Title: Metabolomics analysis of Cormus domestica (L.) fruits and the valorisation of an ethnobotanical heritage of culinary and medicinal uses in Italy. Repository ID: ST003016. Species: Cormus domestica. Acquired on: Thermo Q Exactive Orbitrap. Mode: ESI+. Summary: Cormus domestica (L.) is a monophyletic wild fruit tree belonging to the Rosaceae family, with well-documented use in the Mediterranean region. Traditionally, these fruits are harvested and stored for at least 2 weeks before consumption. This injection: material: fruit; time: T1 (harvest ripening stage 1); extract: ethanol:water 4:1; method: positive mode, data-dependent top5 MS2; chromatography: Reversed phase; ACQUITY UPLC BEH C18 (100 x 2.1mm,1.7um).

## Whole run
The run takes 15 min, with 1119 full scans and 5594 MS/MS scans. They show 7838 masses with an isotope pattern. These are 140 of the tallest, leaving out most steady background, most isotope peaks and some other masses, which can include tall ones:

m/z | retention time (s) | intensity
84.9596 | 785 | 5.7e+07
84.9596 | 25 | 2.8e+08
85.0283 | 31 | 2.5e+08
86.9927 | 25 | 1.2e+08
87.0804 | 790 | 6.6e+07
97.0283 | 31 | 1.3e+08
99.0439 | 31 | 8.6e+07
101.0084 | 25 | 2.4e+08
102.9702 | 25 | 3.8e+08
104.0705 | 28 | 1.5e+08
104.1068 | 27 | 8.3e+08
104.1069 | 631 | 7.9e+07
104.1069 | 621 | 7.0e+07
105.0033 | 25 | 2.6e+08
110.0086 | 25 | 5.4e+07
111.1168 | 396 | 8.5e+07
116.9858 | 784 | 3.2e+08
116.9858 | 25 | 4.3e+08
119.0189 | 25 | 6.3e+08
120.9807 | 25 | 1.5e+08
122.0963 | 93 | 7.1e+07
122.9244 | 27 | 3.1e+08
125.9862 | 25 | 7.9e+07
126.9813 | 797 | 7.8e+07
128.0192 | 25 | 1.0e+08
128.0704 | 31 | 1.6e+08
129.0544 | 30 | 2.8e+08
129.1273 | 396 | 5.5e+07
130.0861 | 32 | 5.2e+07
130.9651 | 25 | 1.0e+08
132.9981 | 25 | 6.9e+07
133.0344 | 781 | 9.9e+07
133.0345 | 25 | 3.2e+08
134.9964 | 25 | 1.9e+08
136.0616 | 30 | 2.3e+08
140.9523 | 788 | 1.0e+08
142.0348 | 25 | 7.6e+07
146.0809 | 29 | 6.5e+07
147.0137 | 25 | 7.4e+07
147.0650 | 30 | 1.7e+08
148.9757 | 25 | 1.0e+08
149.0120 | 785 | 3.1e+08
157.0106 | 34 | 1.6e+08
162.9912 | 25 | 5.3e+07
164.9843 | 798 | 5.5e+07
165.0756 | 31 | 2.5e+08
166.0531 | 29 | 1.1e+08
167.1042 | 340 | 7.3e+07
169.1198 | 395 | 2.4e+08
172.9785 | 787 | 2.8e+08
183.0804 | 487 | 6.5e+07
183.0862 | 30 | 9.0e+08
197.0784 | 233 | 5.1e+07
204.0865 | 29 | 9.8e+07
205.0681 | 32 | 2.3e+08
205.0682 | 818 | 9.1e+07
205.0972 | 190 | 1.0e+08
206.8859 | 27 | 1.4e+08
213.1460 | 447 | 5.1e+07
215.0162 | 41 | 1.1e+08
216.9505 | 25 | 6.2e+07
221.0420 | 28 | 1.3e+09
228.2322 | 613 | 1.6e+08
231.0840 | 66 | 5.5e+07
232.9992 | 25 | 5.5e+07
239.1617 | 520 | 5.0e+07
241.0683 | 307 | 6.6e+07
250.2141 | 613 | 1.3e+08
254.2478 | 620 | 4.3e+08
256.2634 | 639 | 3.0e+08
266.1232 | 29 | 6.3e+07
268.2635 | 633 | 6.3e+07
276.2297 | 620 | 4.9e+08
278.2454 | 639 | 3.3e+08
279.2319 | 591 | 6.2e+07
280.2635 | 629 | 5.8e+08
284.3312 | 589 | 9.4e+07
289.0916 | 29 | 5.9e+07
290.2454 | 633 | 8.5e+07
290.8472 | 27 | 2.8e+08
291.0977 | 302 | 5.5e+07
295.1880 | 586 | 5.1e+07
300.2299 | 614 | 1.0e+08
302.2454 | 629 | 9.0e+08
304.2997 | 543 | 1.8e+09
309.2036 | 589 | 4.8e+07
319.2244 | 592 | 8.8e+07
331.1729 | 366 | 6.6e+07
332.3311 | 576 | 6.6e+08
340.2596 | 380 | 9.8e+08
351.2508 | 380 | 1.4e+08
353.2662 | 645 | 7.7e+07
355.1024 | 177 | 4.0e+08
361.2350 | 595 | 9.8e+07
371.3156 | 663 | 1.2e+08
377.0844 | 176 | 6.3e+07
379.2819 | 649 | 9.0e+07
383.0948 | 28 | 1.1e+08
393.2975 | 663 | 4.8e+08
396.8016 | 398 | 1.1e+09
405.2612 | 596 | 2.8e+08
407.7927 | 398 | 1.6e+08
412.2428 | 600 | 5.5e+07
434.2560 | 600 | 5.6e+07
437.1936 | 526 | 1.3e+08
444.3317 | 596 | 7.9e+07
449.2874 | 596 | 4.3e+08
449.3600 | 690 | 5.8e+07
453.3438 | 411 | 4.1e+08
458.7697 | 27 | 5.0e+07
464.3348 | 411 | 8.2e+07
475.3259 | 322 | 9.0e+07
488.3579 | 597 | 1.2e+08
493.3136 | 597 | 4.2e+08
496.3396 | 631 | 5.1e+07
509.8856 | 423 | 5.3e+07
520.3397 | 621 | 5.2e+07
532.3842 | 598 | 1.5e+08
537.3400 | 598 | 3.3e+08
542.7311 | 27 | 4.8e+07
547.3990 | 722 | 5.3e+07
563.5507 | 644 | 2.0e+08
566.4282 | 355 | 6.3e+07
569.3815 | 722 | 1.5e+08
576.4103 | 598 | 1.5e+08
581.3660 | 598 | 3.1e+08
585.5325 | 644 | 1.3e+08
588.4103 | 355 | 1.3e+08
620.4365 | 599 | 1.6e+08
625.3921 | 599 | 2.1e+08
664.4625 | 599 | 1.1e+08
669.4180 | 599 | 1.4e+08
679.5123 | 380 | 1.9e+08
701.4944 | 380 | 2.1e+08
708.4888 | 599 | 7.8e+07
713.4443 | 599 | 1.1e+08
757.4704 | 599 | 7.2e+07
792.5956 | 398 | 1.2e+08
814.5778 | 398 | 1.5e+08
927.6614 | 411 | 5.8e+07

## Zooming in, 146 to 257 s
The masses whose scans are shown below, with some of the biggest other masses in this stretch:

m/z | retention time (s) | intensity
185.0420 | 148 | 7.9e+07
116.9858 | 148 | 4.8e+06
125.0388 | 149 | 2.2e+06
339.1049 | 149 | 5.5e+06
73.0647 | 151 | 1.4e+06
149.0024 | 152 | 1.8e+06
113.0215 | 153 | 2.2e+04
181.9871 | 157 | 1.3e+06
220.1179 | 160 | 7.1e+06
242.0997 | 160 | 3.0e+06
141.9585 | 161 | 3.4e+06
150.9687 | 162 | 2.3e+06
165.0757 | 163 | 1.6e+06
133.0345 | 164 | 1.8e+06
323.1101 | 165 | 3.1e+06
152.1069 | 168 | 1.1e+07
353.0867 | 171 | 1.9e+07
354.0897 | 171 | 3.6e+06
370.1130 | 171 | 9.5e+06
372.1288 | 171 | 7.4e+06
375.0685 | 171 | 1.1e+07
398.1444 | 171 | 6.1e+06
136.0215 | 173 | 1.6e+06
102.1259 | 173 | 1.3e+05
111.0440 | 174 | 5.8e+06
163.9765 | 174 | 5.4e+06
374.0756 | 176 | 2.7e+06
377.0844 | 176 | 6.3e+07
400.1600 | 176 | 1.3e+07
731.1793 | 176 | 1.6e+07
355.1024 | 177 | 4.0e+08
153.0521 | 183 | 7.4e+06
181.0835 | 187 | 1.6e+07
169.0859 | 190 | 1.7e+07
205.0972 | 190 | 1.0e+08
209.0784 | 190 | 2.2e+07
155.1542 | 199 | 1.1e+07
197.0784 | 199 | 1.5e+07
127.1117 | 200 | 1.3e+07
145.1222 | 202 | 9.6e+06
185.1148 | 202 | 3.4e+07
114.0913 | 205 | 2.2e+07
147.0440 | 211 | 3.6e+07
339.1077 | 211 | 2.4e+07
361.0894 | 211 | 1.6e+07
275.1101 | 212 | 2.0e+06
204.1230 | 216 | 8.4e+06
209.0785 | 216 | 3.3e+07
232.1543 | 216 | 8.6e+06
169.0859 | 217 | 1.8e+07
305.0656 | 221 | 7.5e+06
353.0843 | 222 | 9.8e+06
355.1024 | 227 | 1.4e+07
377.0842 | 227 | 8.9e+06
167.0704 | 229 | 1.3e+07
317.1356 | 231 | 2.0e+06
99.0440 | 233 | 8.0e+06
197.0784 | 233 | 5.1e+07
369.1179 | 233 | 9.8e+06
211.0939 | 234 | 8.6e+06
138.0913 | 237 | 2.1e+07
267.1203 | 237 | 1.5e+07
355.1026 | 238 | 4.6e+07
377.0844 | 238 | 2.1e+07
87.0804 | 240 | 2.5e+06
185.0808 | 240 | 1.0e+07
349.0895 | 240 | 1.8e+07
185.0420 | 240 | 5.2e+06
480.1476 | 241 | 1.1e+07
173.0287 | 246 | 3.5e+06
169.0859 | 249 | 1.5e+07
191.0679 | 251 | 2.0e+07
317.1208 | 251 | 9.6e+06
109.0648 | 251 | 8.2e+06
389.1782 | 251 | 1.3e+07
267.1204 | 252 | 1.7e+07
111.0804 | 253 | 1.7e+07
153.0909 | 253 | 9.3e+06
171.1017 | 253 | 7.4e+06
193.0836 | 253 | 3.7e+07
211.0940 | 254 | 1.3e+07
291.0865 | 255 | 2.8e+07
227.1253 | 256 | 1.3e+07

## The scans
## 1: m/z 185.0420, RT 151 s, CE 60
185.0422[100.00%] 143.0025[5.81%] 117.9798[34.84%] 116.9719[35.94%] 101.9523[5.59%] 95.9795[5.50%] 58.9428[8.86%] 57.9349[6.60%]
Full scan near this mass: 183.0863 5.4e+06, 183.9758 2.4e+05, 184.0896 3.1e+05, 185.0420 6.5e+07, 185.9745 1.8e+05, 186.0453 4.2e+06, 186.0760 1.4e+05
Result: The ion is C6H10NaO5+. Another ion of the same compound would help confirm this.

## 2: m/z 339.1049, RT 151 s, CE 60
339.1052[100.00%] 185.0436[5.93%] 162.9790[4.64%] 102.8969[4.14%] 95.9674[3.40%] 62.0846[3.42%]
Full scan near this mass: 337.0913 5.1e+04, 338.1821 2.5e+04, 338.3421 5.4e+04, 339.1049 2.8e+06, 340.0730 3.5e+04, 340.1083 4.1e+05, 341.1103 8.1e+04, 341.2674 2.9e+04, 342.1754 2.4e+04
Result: Tentative composition C14H20NaO8+. A better scan would help confirm this.

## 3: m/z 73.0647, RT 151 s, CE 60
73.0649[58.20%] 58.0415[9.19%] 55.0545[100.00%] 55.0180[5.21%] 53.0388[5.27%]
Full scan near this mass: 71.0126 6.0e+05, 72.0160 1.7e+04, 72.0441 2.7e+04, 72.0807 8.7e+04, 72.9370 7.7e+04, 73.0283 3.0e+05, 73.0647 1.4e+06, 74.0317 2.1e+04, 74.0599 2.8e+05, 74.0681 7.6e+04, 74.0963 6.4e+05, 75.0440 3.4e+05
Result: Ion C4H9O+, likely [M+H]+ of C4H8O; structure open.
Ranked candidates for C4H8O [M+H]+:
- 29% Butanone, CCC(C)=O
- 11% 2-methylpropanal, CC(C)C=O
- 60% none of these
Annotated peaks:
- 73.0649 precursor
- 55.0545 C4H7+ (H2O lost)

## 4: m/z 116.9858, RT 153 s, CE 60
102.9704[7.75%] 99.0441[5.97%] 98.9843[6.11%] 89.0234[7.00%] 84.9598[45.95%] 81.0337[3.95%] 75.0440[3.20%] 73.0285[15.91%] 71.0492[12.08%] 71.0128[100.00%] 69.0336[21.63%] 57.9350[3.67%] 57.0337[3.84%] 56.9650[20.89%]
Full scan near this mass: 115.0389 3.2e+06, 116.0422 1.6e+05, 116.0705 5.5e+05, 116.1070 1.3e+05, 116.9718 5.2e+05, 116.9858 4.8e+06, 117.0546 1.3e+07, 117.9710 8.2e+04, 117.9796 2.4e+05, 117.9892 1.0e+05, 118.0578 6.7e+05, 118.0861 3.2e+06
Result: Reads as inorganic or metal-containing ion. A better scan would help confirm this. The spectrum may be mixed.

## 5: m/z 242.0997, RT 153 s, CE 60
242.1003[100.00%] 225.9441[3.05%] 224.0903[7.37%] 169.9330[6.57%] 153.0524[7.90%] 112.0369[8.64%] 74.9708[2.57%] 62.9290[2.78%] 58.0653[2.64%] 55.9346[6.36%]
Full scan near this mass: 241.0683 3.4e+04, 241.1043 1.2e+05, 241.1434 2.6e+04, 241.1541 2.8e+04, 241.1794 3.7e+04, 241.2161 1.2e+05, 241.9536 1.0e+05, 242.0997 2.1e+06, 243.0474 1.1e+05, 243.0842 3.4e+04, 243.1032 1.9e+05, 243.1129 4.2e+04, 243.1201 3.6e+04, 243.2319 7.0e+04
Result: Tentatively pantothenic acid, CC(C)(CO)C(O)C(=O)NCCC(=O)O (C9H17NO5, [M+Na]+).
Ranked candidates for C9H17NO5 [M+Na]+:
- 66% pantothenic acid, CC(C)(CO)C(O)C(=O)NCCC(=O)O
- 3% 3-[(2,4-dihydroxy-4-methylpentanoyl)amino]propanoic acid, CC(C)(O)CC(O)C(=O)NCCC(=O)O
- 31% none of these
Annotated peaks:
- 242.1003 precursor
- 224.0903 C9H15NNaO4+ (H2O lost)
- 153.0524 C6H10NaO3+ (C3H7NO2 lost)
- 112.0369 C3H7NNaO2+ (C6H10O3 lost)
- 58.0653 C3H8N+ (C6H9NaO5 lost)

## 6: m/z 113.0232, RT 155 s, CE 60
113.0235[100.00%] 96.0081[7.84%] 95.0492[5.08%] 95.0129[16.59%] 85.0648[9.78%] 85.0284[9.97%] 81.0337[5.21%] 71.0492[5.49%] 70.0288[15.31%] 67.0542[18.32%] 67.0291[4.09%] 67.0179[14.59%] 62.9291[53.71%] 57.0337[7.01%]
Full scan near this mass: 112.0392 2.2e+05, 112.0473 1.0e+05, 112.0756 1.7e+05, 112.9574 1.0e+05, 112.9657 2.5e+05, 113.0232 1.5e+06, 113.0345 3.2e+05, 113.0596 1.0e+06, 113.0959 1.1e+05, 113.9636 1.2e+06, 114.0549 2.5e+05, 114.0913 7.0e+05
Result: Ion C5H5O3+, likely [M+H]+ of C5H4O3; structure open. The spectrum may be mixed.

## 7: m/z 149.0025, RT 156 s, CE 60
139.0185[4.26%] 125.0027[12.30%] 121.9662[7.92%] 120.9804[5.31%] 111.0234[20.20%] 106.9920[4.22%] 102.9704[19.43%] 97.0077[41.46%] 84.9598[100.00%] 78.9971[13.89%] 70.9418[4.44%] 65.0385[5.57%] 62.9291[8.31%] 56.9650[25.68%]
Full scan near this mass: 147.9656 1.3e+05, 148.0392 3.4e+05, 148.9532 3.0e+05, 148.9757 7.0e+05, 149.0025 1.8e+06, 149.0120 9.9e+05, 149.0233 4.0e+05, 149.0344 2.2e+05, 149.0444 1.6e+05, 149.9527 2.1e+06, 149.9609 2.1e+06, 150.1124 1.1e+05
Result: Likely calcium adduct ion: CaC5H5N2O+. The spectrum may be mixed.

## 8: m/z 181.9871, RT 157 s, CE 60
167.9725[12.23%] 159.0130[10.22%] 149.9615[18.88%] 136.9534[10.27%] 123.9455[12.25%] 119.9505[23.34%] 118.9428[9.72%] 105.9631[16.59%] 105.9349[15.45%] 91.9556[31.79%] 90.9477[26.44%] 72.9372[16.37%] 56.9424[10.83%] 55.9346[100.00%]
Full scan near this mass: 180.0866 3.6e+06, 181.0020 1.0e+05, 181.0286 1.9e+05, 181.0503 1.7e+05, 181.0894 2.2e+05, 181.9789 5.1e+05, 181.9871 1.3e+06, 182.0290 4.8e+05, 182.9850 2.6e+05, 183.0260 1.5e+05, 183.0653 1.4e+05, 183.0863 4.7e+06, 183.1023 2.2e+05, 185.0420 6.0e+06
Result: Reads as inorganic or metal-containing ion.

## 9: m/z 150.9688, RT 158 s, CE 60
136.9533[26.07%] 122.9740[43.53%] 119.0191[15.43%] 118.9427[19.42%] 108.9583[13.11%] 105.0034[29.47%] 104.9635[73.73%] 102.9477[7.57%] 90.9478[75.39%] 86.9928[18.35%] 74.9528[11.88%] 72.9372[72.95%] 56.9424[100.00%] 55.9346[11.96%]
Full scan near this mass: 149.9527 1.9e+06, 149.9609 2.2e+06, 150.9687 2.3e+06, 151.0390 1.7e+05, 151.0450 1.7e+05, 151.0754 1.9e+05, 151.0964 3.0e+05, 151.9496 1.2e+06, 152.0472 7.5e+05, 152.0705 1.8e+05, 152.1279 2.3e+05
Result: Likely iron adduct ion: FeC2H7O4+.

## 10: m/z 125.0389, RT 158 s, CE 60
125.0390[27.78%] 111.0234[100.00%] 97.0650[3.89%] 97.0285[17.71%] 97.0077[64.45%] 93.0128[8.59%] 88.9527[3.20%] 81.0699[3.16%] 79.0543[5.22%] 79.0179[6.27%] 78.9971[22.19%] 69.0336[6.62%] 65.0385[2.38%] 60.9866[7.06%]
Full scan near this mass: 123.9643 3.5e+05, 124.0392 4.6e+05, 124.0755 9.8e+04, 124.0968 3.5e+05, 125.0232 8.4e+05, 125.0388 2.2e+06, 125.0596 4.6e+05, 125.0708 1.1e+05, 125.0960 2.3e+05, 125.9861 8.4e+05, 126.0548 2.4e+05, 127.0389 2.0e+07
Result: Likely aluminium adduct ion: AlC2H10O4+.

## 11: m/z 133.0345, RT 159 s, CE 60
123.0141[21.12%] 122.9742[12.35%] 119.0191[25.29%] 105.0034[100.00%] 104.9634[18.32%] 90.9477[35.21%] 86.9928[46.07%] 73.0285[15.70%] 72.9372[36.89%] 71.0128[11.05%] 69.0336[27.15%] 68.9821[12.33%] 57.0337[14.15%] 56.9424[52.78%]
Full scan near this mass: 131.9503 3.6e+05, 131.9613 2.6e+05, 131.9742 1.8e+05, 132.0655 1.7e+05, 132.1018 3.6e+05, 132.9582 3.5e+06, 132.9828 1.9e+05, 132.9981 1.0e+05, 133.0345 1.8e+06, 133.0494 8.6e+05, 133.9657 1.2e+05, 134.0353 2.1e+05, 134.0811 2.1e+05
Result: Likely magnesium adduct ion: MgC3H9O4+. The spectrum may be mixed.

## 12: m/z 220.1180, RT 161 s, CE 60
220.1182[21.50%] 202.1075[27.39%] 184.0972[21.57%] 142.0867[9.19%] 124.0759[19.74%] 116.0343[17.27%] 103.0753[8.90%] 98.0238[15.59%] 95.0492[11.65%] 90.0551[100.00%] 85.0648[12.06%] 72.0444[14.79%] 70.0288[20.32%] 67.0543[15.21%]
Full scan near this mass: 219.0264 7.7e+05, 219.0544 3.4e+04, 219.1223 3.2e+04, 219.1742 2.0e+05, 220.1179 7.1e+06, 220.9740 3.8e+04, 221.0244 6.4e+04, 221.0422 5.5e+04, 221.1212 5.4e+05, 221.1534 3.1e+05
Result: Comes out with scan 5, and the two masses fit one molecule, C9H17NO5, as [M+Na]+ there and [M+H]+ here. [M+H]+, C9H17NO5, CC(C)(CO)C(O)C(=O)NCCC(=O)O, pantothenic acid [level 2] Stereochemistry is not determined.
Annotated peaks:
- 220.1182 precursor
- 202.1075 C9H16NO4+ (H2O lost)
- 184.0972 C9H14NO3+ (2 H2O lost)
- 142.0867 C7H12NO2+ (C2H6O3 lost)
- 124.0759 C7H10NO+
- 116.0343 C4H6NO3+ (*C(=O)NCCC(=O)O)
- 103.0753 C5H11O2+ (*C(O)C(C)(C)CO)
- 98.0238 C4H4NO2+
- 95.0492 C6H7O+
- 90.0551 C3H8NO2+ (C6H10O3 lost)
- 85.0648 C5H9O+ (C4H9NO4 lost)
- 72.0444 C3H6NO+ (C6H12O4 lost)
- 70.0288 C3H4NO+ (C6H14O4 lost)
- 67.0543 C5H7+ (C4H11NO5 lost)

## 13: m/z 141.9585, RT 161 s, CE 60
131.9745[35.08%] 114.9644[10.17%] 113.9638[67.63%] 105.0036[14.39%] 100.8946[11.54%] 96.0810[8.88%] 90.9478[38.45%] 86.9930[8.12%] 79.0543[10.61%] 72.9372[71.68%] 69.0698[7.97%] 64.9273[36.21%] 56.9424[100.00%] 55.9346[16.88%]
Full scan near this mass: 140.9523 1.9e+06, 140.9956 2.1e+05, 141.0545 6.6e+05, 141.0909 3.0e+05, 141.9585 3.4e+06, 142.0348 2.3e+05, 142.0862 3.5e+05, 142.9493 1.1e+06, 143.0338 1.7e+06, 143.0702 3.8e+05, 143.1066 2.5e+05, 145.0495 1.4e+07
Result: Reads as inorganic or metal-containing ion.

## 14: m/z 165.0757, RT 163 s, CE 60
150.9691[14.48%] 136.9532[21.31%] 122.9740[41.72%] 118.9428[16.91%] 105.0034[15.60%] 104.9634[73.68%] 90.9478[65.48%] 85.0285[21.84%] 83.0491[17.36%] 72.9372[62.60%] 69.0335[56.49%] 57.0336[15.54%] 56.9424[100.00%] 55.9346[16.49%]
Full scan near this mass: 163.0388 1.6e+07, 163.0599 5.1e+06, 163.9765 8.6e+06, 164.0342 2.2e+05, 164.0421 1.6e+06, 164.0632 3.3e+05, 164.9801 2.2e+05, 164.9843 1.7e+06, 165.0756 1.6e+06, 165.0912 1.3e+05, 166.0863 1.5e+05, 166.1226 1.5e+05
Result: Ion C6H13O5+, likely [M+H]+ of C6H12O5; structure open. Some main peaks are unassigned, so the spectrum may be mixed. The spectrum may be mixed.

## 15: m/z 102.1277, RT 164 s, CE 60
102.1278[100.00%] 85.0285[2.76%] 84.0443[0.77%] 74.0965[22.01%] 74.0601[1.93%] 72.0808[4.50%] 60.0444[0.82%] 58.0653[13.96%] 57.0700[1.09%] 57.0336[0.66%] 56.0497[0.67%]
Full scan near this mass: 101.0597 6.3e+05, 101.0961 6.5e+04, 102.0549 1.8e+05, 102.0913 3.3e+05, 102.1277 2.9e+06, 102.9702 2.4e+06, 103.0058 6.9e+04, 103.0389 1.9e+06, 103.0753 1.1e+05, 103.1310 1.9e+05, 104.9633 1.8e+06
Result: Tentatively Triethylamine, CCN(CC)CC (C6H15N, [M+H]+). Likely class: Organonitrogen compounds.
Ranked candidates for C6H15N [M+H]+:
- 62% Triethylamine, CCN(CC)CC
- 38% none of these
Annotated peaks:
- 102.1278 precursor
- 74.0965 C4H12N+ (C2H4 lost)
- 72.0808 C4H10N+ (C2H6 lost)
- 58.0653 C3H8N+ (C3H8 lost)
- 57.0700 C4H9+ (C2H7N lost)

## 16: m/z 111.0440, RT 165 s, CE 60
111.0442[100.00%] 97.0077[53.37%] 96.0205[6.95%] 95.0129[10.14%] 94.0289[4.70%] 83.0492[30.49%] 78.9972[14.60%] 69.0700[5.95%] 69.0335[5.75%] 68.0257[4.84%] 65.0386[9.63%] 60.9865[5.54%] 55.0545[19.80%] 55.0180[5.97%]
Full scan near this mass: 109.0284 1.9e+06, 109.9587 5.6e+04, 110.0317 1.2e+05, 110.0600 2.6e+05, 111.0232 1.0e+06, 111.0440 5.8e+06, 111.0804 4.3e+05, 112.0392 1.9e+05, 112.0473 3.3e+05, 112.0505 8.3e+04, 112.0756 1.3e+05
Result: The ion is C6H7O2+. Possibly formed in the source.
Annotated peaks:
- 111.0442 precursor
- 96.0205 C5H4O2+•
- 95.0129 C5H3O2+ (CH4 lost)
- 83.0492 C5H7O+ (CO lost)
- 69.0335 C4H5O+ (C2H2O lost)
- 65.0386 C5H5+ (CH2O2 lost)
- 55.0545 C4H7+ (C2O2 lost)
- 55.0180 C3H3O+ (C3H4O lost)

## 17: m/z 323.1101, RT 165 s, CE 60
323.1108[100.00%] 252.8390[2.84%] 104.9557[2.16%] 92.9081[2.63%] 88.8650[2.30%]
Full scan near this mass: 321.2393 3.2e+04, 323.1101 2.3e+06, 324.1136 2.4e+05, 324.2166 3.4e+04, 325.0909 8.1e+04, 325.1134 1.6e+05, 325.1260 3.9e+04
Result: The ion is C14H20NaO7+. Another ion of the same compound would help confirm this.

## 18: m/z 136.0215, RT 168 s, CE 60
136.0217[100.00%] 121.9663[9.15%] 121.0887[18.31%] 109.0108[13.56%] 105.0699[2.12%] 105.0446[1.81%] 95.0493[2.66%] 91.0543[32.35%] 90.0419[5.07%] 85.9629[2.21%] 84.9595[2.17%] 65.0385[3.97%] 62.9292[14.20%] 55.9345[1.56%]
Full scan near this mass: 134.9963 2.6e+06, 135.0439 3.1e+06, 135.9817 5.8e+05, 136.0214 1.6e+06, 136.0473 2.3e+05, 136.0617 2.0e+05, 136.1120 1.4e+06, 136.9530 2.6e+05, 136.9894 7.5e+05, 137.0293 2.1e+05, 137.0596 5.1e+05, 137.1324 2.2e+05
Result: The ion is C7H6NS+. The spectrum may be mixed.

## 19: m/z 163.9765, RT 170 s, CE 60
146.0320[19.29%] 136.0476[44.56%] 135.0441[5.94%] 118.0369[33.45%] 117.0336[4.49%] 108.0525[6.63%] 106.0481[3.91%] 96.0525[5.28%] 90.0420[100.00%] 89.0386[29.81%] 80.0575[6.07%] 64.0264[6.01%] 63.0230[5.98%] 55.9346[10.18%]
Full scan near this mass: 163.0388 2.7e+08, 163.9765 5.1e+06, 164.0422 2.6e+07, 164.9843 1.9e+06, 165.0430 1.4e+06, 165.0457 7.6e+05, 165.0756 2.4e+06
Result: Reads as inorganic or metal-containing ion. A better scan would help confirm this. The spectrum may be mixed.

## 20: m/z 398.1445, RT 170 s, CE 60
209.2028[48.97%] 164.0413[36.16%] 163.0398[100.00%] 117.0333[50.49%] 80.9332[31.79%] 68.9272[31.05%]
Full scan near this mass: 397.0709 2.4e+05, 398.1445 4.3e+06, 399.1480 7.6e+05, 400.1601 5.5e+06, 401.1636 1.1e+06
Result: Tentative composition C18H24NO9+. A better scan would help confirm this.
Annotated peaks:
- 163.0398 C9H7O3+
- 117.0333 C8H5O+

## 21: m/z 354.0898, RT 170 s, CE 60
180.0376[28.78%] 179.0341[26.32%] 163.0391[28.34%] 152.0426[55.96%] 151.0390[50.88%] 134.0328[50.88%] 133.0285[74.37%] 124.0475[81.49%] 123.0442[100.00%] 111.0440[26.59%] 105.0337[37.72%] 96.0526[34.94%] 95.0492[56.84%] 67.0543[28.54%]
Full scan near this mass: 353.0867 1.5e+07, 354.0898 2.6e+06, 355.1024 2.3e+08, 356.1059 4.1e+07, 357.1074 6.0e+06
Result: [M+H]+ of C16H16O9; a weak lead is Chlorogenoquinone (Not validated), O=C(C=CC1=CC(=O)C(=O)C=C1)OC1CC(O)(C(=O)O)CC(O)C1O or something close to it. What was isolated is the M+1 isotope of that ion.

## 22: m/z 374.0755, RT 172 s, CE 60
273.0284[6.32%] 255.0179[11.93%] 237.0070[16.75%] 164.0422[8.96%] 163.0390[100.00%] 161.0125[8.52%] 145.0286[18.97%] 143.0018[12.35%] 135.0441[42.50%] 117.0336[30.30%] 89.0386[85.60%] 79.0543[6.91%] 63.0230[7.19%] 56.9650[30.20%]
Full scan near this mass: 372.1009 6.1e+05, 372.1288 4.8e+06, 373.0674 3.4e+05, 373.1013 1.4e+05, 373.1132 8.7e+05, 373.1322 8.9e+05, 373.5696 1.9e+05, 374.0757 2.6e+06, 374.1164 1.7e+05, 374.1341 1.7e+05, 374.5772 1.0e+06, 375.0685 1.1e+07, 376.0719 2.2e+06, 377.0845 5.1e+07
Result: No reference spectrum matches. No formula scored well. Fragments with one fitting formula: 89.0386 C7H5+, 79.0543 C6H7+, 63.0230 C5H3+.

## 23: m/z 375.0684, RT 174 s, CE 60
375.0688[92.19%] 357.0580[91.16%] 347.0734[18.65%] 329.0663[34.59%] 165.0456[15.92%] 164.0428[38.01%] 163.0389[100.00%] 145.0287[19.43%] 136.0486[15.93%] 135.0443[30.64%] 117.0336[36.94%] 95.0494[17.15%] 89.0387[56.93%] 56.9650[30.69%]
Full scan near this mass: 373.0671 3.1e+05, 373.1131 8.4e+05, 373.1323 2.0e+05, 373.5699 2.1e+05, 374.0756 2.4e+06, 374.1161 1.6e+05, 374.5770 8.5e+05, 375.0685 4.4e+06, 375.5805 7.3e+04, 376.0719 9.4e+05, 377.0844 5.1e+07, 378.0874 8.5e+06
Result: Ion C16H16NaO9+, likely [M+Na]+ of C16H16O9; structure open.
Ranked candidates for C16H16O9 [M+Na]+:
- 15% Chlorogenoquinone (Not validated), O=C(C=CC1=CC(=O)C(=O)C=C1)OC1CC(O)(C(=O)O)CC(O)C1O
- 85% none of these
Annotated peaks:
- 375.0688 precursor
- 357.0580 C16H14NaO8+ (H2O lost)
- 347.0734 C15H16NaO8+ (CO lost)
- 163.0389 C9H7O3+
- 145.0287 C9H5O2+
- 135.0443 C8H7O2+
- 117.0336 C8H5O+
- 95.0494 C6H7O+
- 89.0387 C7H5+

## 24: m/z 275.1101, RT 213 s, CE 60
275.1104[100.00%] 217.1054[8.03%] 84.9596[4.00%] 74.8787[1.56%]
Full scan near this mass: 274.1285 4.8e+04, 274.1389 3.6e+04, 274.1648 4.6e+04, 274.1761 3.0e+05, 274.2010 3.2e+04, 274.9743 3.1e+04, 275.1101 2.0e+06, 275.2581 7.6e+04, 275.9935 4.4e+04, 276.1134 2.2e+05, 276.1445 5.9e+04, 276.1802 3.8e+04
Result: Tentative composition C10H20NaO7+.
Annotated peaks:
- 275.1104 precursor
- 217.1054 C8H18NaO5+ (C2H2O2 lost)

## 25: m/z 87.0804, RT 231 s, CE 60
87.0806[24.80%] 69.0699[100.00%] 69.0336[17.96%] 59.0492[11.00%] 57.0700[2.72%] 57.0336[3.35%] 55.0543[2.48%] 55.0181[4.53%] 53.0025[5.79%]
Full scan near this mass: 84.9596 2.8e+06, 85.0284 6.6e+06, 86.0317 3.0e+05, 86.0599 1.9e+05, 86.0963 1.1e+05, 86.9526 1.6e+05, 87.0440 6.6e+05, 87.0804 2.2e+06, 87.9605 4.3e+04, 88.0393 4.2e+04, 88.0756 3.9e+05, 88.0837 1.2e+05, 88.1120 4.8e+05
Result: Ion C5H11O+, likely [M+H]+ of C5H10O; structure open. A better scan would help confirm this.
Ranked candidates for C5H10O [M+H]+:
- 23% Cyclopentanol, OC1CCCC1
- 5% 2-Methyltetrahydrofuran, CC1CCCO1
- 4% Isoprenol, C=C(C)CCO
- 3% Tetrahydropyran, C1CCOCC1
- 65% none of these
Annotated peaks:
- 87.0806 precursor
- 69.0699 C5H9+ (H2O lost)
- 59.0492 C3H7O+ (C2H4 lost)

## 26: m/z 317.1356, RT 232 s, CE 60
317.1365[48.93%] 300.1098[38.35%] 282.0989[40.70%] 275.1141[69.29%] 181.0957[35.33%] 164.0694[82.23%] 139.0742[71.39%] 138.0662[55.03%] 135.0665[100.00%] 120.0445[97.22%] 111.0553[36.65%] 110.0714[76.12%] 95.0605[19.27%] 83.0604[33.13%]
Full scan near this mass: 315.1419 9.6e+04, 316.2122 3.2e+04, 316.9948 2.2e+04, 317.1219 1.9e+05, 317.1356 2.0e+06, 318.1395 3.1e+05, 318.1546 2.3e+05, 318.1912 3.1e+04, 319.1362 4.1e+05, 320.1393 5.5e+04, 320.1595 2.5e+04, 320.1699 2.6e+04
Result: Tentative composition C14H17N6O3+.
Annotated peaks:
- 317.1365 precursor
- 300.1098 C14H14N5O3+ (NH3 lost)
- 282.0989 C14H12N5O2+ (H2O + NH3 lost)
- 275.1141 C13H15N4O3+ (CH2N2 lost)
- 181.0957 C7H11N5O+•
- 164.0694 C7H8N4O+•
- 139.0742 C6H9N3O+•
- 138.0662 C6H8N3O+ (C8H9N3O2 lost)
- 135.0665 C6H7N4+ (C8H10N2O3 lost)
- 120.0445 C7H6NO+ (C7H11N5O2 lost)
- 111.0553 C5H7N2O+
- 110.0714 C5H8N3+
- 95.0605 C5H7N2+
- 83.0604 C4H7N2+

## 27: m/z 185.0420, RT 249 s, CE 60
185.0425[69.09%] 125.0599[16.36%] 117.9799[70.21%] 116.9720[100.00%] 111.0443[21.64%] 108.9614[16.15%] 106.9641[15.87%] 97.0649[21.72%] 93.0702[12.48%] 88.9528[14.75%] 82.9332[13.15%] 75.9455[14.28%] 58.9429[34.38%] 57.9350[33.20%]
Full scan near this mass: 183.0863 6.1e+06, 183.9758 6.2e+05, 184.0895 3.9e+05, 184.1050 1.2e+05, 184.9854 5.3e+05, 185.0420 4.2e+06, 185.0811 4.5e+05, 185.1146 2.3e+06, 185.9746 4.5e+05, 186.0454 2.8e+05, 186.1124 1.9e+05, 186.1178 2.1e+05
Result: Tentative composition C6H10NaO5+. Some main peaks are unassigned, so the spectrum may be mixed.

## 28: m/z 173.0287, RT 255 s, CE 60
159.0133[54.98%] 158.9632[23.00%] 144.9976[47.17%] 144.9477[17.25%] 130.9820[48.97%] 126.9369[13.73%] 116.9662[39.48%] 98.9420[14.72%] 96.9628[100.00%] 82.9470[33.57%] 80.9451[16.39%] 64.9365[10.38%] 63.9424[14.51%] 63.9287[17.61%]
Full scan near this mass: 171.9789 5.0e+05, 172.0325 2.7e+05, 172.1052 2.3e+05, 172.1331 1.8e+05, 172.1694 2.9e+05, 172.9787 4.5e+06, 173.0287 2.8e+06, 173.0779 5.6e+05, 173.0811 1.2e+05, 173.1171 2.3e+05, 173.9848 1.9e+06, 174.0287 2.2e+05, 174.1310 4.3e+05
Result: Reads as inorganic or metal-containing ion. The spectrum may be mixed.

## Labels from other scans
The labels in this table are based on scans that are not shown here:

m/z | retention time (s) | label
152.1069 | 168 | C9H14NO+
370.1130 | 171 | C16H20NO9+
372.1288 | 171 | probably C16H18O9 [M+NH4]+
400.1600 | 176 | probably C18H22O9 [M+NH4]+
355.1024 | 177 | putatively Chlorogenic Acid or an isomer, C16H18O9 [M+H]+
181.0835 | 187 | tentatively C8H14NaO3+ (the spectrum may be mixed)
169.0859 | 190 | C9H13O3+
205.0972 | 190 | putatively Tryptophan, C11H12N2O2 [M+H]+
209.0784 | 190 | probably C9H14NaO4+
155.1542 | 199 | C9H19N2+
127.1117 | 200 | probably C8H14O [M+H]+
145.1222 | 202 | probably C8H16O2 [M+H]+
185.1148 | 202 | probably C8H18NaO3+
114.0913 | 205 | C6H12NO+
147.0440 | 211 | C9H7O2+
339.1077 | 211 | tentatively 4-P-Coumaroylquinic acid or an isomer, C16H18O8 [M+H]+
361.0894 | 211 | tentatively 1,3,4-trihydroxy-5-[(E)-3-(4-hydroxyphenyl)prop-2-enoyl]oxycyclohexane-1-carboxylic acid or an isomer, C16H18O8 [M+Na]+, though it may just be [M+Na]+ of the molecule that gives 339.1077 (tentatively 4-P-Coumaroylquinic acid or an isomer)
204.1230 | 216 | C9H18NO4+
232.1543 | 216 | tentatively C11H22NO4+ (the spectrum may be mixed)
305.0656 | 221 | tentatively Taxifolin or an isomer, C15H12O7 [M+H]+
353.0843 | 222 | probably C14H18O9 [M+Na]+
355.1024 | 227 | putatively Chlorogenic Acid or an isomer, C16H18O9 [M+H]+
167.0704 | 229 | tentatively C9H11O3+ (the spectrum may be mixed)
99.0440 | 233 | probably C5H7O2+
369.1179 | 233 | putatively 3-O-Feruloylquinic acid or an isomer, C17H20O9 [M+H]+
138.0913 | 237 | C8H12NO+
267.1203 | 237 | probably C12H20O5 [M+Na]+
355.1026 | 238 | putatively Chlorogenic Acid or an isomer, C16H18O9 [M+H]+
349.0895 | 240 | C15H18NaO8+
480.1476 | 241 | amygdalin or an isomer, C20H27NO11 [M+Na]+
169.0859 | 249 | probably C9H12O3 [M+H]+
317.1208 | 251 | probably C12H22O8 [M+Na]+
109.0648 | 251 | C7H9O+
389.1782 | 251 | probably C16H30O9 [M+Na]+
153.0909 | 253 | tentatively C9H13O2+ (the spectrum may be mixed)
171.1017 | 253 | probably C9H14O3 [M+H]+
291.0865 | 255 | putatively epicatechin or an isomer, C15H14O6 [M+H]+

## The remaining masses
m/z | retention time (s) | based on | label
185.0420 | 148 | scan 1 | probably C6H10NaO5+
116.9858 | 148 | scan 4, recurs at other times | probably an inorganic or metal-containing ion (perhaps background, or a peak's tail)
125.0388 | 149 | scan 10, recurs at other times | probably an aluminium adduct ion (perhaps background, or a peak's tail)
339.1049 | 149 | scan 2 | tentatively C14H20NaO8+
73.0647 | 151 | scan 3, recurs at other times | probably C4H8O [M+H]+ (perhaps background, or a peak's tail)
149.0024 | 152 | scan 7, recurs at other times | probably a calcium adduct ion (perhaps background, or a peak's tail)
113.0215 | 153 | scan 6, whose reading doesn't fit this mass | unknown
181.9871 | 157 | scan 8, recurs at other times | probably an inorganic or metal-containing ion (perhaps background, or a peak's tail)
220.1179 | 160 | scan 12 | putatively pantothenic acid, C9H17NO5 [M+H]+
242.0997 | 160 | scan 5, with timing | probably [M+Na]+ of the molecule that gives 220.1179 (putatively pantothenic acid)
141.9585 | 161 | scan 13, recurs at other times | probably an inorganic or metal-containing ion (perhaps background, or a peak's tail)
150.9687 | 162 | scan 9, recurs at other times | probably an iron adduct ion (perhaps background, or a peak's tail)
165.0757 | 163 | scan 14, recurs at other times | probably C6H12O5 [M+H]+ (the spectrum may be mixed) (perhaps background, or a peak's tail)
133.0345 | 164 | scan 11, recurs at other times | probably a magnesium adduct ion (perhaps background, or a peak's tail)
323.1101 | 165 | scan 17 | probably C14H20NaO7+
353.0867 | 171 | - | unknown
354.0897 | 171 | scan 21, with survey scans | probably an isotope peak of 353.0867
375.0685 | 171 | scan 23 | probably C16H16O9 [M+Na]+
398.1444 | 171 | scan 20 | tentatively C18H24NO9+
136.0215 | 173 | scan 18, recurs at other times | probably C7H6NS+ (the spectrum may be mixed) (perhaps background, or a peak's tail)
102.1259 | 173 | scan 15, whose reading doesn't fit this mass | unknown
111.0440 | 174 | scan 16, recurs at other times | C6H7O2+ (perhaps background, or a peak's tail)
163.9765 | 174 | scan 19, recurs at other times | probably an inorganic or metal-containing ion (perhaps background, or a peak's tail)
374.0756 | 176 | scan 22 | unknown
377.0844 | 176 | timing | probably [M+Na]+ of the molecule that gives 355.1024 (putatively Chlorogenic Acid or an isomer)
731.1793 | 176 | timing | probably [2M+Na]+ of the molecule that gives 355.1024 (putatively Chlorogenic Acid or an isomer)
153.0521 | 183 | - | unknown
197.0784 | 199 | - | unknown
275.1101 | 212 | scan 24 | tentatively C10H20NaO7+
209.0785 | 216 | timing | probably [M+Na]+ of the molecule that gives 204.1230 (C9H14O4)
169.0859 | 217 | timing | probably [M+H-H2O]+ of the molecule that gives 204.1230 (C9H14O4)
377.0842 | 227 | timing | probably [M+Na]+ of the molecule that gives 355.1024 (putatively Chlorogenic Acid or an isomer)
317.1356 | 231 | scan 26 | tentatively C14H17N6O3+
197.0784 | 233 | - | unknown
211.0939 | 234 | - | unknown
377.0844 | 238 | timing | probably [M+Na]+ of the molecule that gives 355.1026 (putatively Chlorogenic Acid or an isomer)
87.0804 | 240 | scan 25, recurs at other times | probably C5H10O [M+H]+ (perhaps background, or a peak's tail)
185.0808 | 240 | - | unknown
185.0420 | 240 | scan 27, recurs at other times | tentatively C6H10NaO5+ (the spectrum may be mixed) (perhaps background, or a peak's tail)
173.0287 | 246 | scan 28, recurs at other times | probably an inorganic or metal-containing ion (perhaps background, or a peak's tail)
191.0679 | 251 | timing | probably [M+Na]+ of the molecule that gives 169.0859 (C9H12O3)
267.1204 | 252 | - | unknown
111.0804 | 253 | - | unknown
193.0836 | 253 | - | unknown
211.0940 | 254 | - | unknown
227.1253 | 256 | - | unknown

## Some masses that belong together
- At 160 s, 2 masses probably come from one molecule, putatively pantothenic acid (C9H17NO5): 220.1179 [M+H]+ and 242.0997 [M+Na]+.
- At 177 s, 3 masses probably come from one molecule, putatively Chlorogenic Acid or an isomer (C16H18O9): 355.1024 [M+H]+, 377.0844 [M+Na]+ and 731.1793 [2M+Na]+.
- At 216 s, 3 masses probably come from one molecule, C9H14O4: 204.1230 [M+NH4]+, 209.0785 [M+Na]+ and 169.0859 [M+H-H2O]+.
- At 227 s, 2 masses probably come from one molecule, putatively Chlorogenic Acid or an isomer (C16H18O9): 355.1024 [M+H]+ and 377.0842 [M+Na]+.
- At 238 s, 2 masses probably come from one molecule, putatively Chlorogenic Acid or an isomer (C16H18O9): 355.1026 [M+H]+ and 377.0844 [M+Na]+.
- At 249 s, 2 masses probably come from one molecule, C9H12O3: 169.0859 [M+H]+ and 191.0679 [M+Na]+.